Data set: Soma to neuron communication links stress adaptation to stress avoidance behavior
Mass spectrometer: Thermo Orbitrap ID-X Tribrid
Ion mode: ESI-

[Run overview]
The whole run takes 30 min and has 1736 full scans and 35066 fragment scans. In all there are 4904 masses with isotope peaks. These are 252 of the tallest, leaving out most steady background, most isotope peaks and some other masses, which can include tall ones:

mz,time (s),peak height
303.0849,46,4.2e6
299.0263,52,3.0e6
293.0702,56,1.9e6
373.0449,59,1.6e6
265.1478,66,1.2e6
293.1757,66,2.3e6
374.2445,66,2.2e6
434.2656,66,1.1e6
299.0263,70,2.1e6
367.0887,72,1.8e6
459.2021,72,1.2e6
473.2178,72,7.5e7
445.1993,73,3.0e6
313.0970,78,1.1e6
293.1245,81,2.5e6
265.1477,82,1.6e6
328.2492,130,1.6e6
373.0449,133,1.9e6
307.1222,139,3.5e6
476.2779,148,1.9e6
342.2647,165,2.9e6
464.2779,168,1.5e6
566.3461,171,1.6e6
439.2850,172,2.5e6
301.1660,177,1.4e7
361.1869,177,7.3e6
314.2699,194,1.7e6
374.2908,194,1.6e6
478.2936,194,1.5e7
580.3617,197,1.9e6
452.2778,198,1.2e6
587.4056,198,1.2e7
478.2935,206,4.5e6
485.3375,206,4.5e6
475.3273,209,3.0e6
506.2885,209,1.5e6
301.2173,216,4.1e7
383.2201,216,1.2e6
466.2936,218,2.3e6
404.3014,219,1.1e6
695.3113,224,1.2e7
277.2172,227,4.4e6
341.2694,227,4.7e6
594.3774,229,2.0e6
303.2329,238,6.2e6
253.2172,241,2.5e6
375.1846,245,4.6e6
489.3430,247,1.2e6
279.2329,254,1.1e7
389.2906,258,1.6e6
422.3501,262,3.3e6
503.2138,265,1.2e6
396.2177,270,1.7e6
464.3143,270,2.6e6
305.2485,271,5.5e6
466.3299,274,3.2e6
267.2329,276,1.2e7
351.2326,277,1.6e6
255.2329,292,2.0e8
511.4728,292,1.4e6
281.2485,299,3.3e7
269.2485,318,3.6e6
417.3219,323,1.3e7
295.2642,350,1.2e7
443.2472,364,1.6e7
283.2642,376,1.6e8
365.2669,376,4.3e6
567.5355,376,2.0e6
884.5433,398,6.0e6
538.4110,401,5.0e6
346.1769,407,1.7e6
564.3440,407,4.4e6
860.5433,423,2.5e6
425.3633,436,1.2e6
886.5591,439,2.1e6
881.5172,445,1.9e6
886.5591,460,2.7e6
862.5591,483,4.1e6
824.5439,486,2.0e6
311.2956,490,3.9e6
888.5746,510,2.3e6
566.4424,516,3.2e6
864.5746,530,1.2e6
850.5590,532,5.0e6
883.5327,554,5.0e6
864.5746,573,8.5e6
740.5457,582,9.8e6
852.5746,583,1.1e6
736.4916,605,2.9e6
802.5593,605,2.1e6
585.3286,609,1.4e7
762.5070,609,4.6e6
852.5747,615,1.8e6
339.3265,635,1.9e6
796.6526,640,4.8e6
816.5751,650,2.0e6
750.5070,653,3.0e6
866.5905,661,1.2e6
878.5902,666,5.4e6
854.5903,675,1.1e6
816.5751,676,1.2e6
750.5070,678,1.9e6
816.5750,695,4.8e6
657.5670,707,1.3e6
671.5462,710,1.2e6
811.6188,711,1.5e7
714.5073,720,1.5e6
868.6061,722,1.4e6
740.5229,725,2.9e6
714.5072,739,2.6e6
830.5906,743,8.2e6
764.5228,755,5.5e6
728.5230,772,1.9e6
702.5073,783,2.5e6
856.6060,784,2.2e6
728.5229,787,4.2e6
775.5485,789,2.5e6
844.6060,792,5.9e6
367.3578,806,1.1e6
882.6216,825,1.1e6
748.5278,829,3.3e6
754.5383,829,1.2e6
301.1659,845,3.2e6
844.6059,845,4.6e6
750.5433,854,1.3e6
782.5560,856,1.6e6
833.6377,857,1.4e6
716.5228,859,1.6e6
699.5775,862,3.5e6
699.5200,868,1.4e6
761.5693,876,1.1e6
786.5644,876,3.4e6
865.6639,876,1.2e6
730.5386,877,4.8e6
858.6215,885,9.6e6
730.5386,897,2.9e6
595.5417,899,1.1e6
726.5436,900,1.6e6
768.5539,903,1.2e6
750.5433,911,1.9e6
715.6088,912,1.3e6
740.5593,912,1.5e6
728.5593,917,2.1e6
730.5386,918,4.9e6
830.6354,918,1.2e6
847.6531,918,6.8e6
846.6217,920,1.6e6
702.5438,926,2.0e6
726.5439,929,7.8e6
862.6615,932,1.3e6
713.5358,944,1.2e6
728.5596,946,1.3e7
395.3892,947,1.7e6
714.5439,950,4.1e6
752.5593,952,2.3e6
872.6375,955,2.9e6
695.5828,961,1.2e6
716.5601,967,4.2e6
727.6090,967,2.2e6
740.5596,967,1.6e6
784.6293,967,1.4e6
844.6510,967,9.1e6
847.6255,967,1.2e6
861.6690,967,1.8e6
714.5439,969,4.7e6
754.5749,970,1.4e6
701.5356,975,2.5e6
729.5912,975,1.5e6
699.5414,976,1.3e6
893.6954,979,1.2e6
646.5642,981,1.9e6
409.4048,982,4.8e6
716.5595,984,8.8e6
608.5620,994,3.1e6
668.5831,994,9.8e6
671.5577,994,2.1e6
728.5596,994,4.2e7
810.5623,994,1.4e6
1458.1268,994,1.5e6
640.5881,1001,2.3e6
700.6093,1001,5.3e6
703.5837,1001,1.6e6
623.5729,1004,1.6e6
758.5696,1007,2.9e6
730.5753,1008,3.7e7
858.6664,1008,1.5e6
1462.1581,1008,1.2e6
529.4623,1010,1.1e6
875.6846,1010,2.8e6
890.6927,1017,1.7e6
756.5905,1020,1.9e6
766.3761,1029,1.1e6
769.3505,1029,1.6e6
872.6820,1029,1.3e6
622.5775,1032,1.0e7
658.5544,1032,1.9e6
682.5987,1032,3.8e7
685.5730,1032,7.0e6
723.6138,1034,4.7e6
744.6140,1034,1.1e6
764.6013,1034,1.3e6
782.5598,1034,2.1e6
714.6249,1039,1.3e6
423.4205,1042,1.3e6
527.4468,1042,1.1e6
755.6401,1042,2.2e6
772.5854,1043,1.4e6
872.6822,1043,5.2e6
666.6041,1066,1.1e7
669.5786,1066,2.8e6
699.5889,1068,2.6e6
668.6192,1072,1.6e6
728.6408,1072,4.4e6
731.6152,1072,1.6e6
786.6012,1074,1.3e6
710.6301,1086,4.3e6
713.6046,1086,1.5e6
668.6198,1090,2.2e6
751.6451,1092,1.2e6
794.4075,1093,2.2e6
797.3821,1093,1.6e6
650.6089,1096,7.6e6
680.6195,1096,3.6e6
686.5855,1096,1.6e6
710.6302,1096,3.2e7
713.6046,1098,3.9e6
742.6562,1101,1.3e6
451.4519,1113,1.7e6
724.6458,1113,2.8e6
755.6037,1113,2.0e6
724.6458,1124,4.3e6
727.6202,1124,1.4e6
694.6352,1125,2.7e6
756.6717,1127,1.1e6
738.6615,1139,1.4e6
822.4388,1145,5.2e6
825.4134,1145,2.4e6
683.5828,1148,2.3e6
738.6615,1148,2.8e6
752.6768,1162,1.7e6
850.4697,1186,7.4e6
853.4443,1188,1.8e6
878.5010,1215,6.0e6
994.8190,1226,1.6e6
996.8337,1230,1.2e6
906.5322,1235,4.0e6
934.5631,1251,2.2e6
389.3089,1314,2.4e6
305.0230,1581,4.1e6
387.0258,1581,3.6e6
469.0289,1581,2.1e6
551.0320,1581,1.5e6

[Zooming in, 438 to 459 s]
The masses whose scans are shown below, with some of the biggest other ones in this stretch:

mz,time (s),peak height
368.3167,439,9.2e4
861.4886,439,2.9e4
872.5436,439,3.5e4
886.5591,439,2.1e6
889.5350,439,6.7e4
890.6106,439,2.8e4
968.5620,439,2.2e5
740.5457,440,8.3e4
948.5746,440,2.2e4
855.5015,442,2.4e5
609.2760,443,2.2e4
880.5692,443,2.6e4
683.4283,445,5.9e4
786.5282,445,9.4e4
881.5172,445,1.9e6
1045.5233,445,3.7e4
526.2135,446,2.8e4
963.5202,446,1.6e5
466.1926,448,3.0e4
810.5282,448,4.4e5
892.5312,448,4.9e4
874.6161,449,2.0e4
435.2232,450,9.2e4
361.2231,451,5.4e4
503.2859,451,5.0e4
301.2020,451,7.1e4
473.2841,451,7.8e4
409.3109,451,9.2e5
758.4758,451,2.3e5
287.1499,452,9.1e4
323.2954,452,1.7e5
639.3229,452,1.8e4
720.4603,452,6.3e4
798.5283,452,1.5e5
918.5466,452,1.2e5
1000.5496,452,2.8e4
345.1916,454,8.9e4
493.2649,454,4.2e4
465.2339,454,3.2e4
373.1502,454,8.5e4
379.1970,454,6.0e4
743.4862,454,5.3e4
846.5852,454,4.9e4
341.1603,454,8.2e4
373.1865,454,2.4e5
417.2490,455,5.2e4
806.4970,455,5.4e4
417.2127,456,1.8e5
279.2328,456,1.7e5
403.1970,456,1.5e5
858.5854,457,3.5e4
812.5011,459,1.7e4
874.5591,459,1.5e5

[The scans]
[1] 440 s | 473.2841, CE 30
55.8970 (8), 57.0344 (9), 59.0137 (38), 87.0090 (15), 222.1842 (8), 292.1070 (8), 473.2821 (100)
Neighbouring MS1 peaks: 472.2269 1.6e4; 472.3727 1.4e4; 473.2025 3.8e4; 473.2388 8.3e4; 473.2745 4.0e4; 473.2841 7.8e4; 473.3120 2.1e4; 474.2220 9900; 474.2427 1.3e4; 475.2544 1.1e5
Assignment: Unassigned. The spectrum may be mixed.

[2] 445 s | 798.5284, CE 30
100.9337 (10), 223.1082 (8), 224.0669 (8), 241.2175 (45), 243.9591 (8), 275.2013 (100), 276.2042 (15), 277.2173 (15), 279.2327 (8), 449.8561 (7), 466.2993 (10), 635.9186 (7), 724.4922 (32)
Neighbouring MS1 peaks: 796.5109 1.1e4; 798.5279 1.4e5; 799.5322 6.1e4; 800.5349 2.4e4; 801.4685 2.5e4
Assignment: Fragments are those of a phosphatidylcholine. Mass fits PC 15:0_18:4, C41H74NO8P, as [M+CH3COO]-.
Annotated peaks:
724.4922: C40H71NO8P- (loss of C3H6O2)
279.2327: C18H31O2-
277.2173: C18H29O2-
275.2013: C18H27O2-
241.2175: C15H29O2-

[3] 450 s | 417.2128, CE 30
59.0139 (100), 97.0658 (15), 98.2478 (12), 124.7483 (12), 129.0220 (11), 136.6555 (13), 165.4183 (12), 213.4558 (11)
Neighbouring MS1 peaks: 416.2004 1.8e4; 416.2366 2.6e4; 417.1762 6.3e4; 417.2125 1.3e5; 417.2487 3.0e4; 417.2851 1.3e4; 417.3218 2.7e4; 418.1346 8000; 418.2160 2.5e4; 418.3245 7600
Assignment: Tentative composition C20H33O9-. The spectrum may be mixed.
Annotated peaks:
97.0658: C6H9O-
59.0139: C2H3O2-

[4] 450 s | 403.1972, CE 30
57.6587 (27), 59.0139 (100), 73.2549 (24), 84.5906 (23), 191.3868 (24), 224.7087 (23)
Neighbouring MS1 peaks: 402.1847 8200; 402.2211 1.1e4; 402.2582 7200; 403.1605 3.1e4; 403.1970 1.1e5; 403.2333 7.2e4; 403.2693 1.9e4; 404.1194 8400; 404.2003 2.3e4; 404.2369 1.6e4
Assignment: The ion is C19H31O9-. This scan alone may not settle the call. Some main peaks are unassigned, so the spectrum may be mixed. The spectrum may be mixed.

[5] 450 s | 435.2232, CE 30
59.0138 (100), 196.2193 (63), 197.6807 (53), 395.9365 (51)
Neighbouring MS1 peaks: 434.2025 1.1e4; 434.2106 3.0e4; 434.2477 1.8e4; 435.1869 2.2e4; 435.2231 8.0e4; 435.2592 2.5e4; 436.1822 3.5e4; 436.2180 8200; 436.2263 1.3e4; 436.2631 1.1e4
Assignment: Tentative composition C20H35O10-. This scan alone may not settle the call.
Annotated peaks:
59.0138: C2H3O2-

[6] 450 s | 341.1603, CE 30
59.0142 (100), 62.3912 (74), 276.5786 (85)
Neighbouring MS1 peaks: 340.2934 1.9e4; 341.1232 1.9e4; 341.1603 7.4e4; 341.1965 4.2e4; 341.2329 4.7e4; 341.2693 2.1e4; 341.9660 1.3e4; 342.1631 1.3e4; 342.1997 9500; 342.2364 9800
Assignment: The ion is C17H25O7-. This scan alone may not settle the call. The spectrum may be mixed.

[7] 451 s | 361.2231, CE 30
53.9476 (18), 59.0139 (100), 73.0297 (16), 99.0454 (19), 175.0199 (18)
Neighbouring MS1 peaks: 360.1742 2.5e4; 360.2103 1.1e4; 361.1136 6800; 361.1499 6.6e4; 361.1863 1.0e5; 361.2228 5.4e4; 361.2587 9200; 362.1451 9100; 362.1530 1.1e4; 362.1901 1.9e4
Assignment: Tentative composition C18H33O7-. The spectrum may be mixed.
Annotated peaks:
99.0454: C5H7O2-
73.0297: C3H5O2-
59.0139: C2H3O2-

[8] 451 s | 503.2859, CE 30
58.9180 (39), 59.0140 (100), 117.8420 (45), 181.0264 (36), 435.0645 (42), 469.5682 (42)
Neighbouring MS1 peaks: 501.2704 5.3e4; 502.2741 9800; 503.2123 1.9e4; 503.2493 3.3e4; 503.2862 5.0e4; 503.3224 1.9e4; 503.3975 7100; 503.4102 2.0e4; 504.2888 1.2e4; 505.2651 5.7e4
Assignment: Tentative composition C25H43O10-. Another ion of the same compound would help confirm this. Some main peaks are unassigned, so the spectrum may be mixed. The spectrum may be mixed.

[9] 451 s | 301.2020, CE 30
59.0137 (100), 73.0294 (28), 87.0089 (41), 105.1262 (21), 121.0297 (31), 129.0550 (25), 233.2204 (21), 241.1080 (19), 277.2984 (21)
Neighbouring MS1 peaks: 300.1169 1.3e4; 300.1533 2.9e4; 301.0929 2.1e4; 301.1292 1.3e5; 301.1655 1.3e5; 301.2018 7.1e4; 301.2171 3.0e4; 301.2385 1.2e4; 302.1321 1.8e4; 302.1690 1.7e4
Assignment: Tentative composition C16H29O5-. The spectrum may be mixed.
Annotated peaks:
129.0550: C6H9O3- (loss of C10H20O2)
121.0297: C7H5O2-
87.0089: C3H3O3-
73.0294: C3H5O2-
59.0137: C2H3O2-

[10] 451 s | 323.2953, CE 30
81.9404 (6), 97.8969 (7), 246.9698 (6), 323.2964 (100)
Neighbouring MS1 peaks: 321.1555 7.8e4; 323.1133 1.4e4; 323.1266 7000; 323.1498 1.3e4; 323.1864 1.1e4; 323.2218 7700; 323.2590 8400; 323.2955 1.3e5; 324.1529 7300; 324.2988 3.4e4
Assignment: Tentative composition C21H39O2-. This scan alone may not settle the call.

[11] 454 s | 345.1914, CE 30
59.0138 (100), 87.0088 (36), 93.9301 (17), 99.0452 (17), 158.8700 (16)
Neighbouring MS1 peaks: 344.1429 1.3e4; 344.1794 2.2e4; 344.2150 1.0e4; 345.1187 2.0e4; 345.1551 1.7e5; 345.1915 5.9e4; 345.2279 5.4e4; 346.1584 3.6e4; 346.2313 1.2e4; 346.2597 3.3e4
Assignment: Tentative composition C17H29O7-. The spectrum may be mixed.
Annotated peaks:
99.0452: C5H7O2-
87.0088: C3H3O3-
59.0138: C2H3O2-

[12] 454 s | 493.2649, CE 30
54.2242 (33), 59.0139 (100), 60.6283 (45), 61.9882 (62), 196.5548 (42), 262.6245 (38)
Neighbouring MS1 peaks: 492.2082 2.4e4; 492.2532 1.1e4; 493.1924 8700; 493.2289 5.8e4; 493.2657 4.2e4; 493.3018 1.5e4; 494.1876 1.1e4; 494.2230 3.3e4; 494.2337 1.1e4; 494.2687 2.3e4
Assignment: Tentative composition C23H41O11-. This scan alone may not settle the call. Some main peaks are unassigned, so the spectrum may be mixed. The spectrum may be mixed.

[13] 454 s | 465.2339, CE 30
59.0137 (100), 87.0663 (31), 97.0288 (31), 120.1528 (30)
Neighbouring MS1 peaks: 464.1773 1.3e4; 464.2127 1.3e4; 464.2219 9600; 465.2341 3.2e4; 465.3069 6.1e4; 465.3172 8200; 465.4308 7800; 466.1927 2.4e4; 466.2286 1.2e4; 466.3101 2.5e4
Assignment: Tentative composition C21H37O11-. The spectrum may be mixed.
Annotated peaks:
97.0288: C5H5O2-
59.0137: C2H3O2-

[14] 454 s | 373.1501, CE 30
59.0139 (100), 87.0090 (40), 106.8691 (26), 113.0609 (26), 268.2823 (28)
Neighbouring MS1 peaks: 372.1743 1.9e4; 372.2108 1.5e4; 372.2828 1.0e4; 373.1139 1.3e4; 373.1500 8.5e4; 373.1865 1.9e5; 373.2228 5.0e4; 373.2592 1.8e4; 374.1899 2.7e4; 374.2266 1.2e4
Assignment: Tentative composition C17H25O9-. The spectrum may be mixed.
Annotated peaks:
113.0609: C6H9O2-
87.0090: C3H3O3-
59.0139: C2H3O2-

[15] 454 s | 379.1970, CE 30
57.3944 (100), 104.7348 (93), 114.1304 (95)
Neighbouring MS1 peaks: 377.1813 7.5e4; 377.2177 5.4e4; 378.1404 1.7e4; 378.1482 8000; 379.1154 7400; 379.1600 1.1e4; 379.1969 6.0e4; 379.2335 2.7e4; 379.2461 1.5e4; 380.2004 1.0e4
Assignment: Tentative composition C17H31O9-. This scan alone may not settle the call. Some main peaks are unassigned, so the spectrum may be mixed. The spectrum may be mixed.

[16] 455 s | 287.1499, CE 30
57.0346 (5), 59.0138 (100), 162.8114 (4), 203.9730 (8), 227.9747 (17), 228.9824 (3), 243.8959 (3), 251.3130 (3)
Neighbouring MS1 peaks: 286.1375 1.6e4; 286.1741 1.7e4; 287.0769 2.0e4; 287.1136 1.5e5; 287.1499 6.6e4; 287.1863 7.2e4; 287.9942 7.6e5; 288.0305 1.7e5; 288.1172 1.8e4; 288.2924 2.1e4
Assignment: Tentative composition C14H23O6-. The spectrum may be mixed.
Annotated peaks:
59.0138: C2H3O2-
57.0346: C3H5O-

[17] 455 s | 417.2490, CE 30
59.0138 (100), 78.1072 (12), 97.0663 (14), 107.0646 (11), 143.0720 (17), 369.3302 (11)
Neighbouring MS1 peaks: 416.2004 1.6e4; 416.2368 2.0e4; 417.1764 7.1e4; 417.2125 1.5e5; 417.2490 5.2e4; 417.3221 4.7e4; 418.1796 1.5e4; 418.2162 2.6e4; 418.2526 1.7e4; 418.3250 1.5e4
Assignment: The ion is C21H37O8-. This scan alone may not settle the call. The spectrum may be mixed.
Annotated peaks:
143.0720: C7H11O3-
97.0663: C6H9O-
59.0138: C2H3O2-

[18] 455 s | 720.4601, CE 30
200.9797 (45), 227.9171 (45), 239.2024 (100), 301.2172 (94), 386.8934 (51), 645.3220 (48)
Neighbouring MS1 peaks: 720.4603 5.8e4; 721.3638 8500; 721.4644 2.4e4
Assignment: Tentative composition C40H67NO8P-.
Annotated peaks:
301.2172: C20H29O2-
239.2024: C15H27O2-
200.9797: C3H6O8P-

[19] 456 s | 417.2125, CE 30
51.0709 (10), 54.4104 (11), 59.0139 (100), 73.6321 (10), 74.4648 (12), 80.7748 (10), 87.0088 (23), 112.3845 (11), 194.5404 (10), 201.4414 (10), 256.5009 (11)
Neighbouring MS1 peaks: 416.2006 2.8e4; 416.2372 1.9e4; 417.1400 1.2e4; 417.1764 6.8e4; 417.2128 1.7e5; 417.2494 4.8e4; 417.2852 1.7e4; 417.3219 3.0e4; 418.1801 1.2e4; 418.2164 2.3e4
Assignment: The ion is C20H33O9-. The spectrum may be mixed.
Annotated peaks:
87.0088: C3H3O3-
59.0139: C2H3O2-

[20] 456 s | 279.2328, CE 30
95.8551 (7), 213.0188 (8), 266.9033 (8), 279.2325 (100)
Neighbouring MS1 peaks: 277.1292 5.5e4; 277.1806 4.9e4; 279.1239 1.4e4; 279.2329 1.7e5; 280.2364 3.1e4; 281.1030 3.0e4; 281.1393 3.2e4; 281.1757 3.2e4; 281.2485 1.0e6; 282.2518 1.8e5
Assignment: Tentative composition C18H31O2-. Another ion of the same compound would help confirm this.

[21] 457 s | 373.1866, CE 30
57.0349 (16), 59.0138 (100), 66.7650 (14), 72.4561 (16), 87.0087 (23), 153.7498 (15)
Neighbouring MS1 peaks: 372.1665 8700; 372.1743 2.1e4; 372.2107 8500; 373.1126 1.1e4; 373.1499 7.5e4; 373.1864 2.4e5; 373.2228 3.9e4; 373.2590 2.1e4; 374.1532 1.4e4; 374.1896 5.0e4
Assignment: The ion is C18H29O8-.
Annotated peaks:
87.0087: C3H3O3-
59.0138: C2H3O2-
57.0349: C3H5O-

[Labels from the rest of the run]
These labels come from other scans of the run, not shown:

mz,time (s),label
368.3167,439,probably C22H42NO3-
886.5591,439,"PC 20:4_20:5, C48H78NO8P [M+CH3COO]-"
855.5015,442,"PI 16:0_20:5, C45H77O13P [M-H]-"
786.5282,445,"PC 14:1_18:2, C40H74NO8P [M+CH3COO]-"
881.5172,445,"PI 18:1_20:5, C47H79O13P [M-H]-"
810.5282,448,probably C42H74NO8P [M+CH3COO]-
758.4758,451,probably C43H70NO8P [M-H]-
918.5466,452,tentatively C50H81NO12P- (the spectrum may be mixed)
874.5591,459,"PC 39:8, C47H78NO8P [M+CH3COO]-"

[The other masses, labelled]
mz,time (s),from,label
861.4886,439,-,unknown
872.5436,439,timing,probably [M+HCOO]- of the molecule that gives 886.5591 (PC 20:4_20:5)
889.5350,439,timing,probably [M+NO3]- of the molecule that gives 886.5591 (PC 20:4_20:5)
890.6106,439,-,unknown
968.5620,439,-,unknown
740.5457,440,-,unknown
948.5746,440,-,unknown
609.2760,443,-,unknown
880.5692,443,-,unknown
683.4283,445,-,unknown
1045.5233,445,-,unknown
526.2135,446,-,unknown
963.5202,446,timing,probably [M-H+CH3COONa]- of the molecule that gives 881.5172 (PI 18:1_20:5)
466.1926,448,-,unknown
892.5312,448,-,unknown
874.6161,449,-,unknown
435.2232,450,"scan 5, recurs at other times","tentatively C20H35O10- (perhaps background, or a peak's tail)"
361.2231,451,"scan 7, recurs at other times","tentatively C18H33O7- (the spectrum may be mixed) (perhaps background, or a peak's tail)"
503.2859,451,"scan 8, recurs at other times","tentatively C25H43O10- (the spectrum may be mixed) (perhaps background, or a peak's tail)"
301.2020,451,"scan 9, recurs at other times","tentatively C16H29O5- (the spectrum may be mixed) (perhaps background, or a peak's tail)"
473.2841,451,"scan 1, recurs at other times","unknown (perhaps background, or a peak's tail)"
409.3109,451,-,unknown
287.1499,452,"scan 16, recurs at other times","tentatively C14H23O6- (the spectrum may be mixed) (perhaps background, or a peak's tail)"
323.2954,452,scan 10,tentatively C21H39O2-
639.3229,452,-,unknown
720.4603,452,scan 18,tentatively C40H67NO8P-
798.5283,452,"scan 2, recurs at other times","PC 15:0_18:4, C41H74NO8P [M+CH3COO]- (perhaps background, or a peak's tail)"
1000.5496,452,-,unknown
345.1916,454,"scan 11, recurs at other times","tentatively C17H29O7- (the spectrum may be mixed) (perhaps background, or a peak's tail)"
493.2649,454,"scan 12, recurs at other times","tentatively C23H41O11- (the spectrum may be mixed) (perhaps background, or a peak's tail)"
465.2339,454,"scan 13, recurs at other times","tentatively C21H37O11- (the spectrum may be mixed) (perhaps background, or a peak's tail)"
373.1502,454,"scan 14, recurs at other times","tentatively C17H25O9- (the spectrum may be mixed) (perhaps background, or a peak's tail)"
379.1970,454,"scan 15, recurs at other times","tentatively C17H31O9- (the spectrum may be mixed) (perhaps background, or a peak's tail)"
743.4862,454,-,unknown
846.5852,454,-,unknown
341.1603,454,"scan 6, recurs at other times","probably C17H25O7- (the spectrum may be mixed) (perhaps background, or a peak's tail)"
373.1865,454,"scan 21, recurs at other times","C18H29O8- (perhaps background, or a peak's tail)"
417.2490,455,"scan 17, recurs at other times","probably C21H37O8- (the spectrum may be mixed) (perhaps background, or a peak's tail)"
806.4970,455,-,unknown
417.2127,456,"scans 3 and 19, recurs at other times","tentatively C20H33O9- (the spectrum may be mixed) (perhaps background, or a peak's tail)"
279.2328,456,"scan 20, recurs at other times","tentatively C18H31O2- (perhaps background, or a peak's tail)"
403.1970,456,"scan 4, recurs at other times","probably C19H31O9- (the spectrum may be mixed) (perhaps background, or a peak's tail)"
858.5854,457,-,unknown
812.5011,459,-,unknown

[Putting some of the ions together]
- At 439 s, 3 masses probably come from one molecule, PC 20:4_20:5 (C48H78NO8P): 886.5591 [M+CH3COO]-, 872.5436 [M+HCOO]- and 889.5350 [M+NO3]-.
- At 445 s, 2 masses probably come from one molecule, PI 18:1_20:5 (C47H79O13P): 881.5172 [M-H]- and 963.5202 [M-H+CH3COONa]-.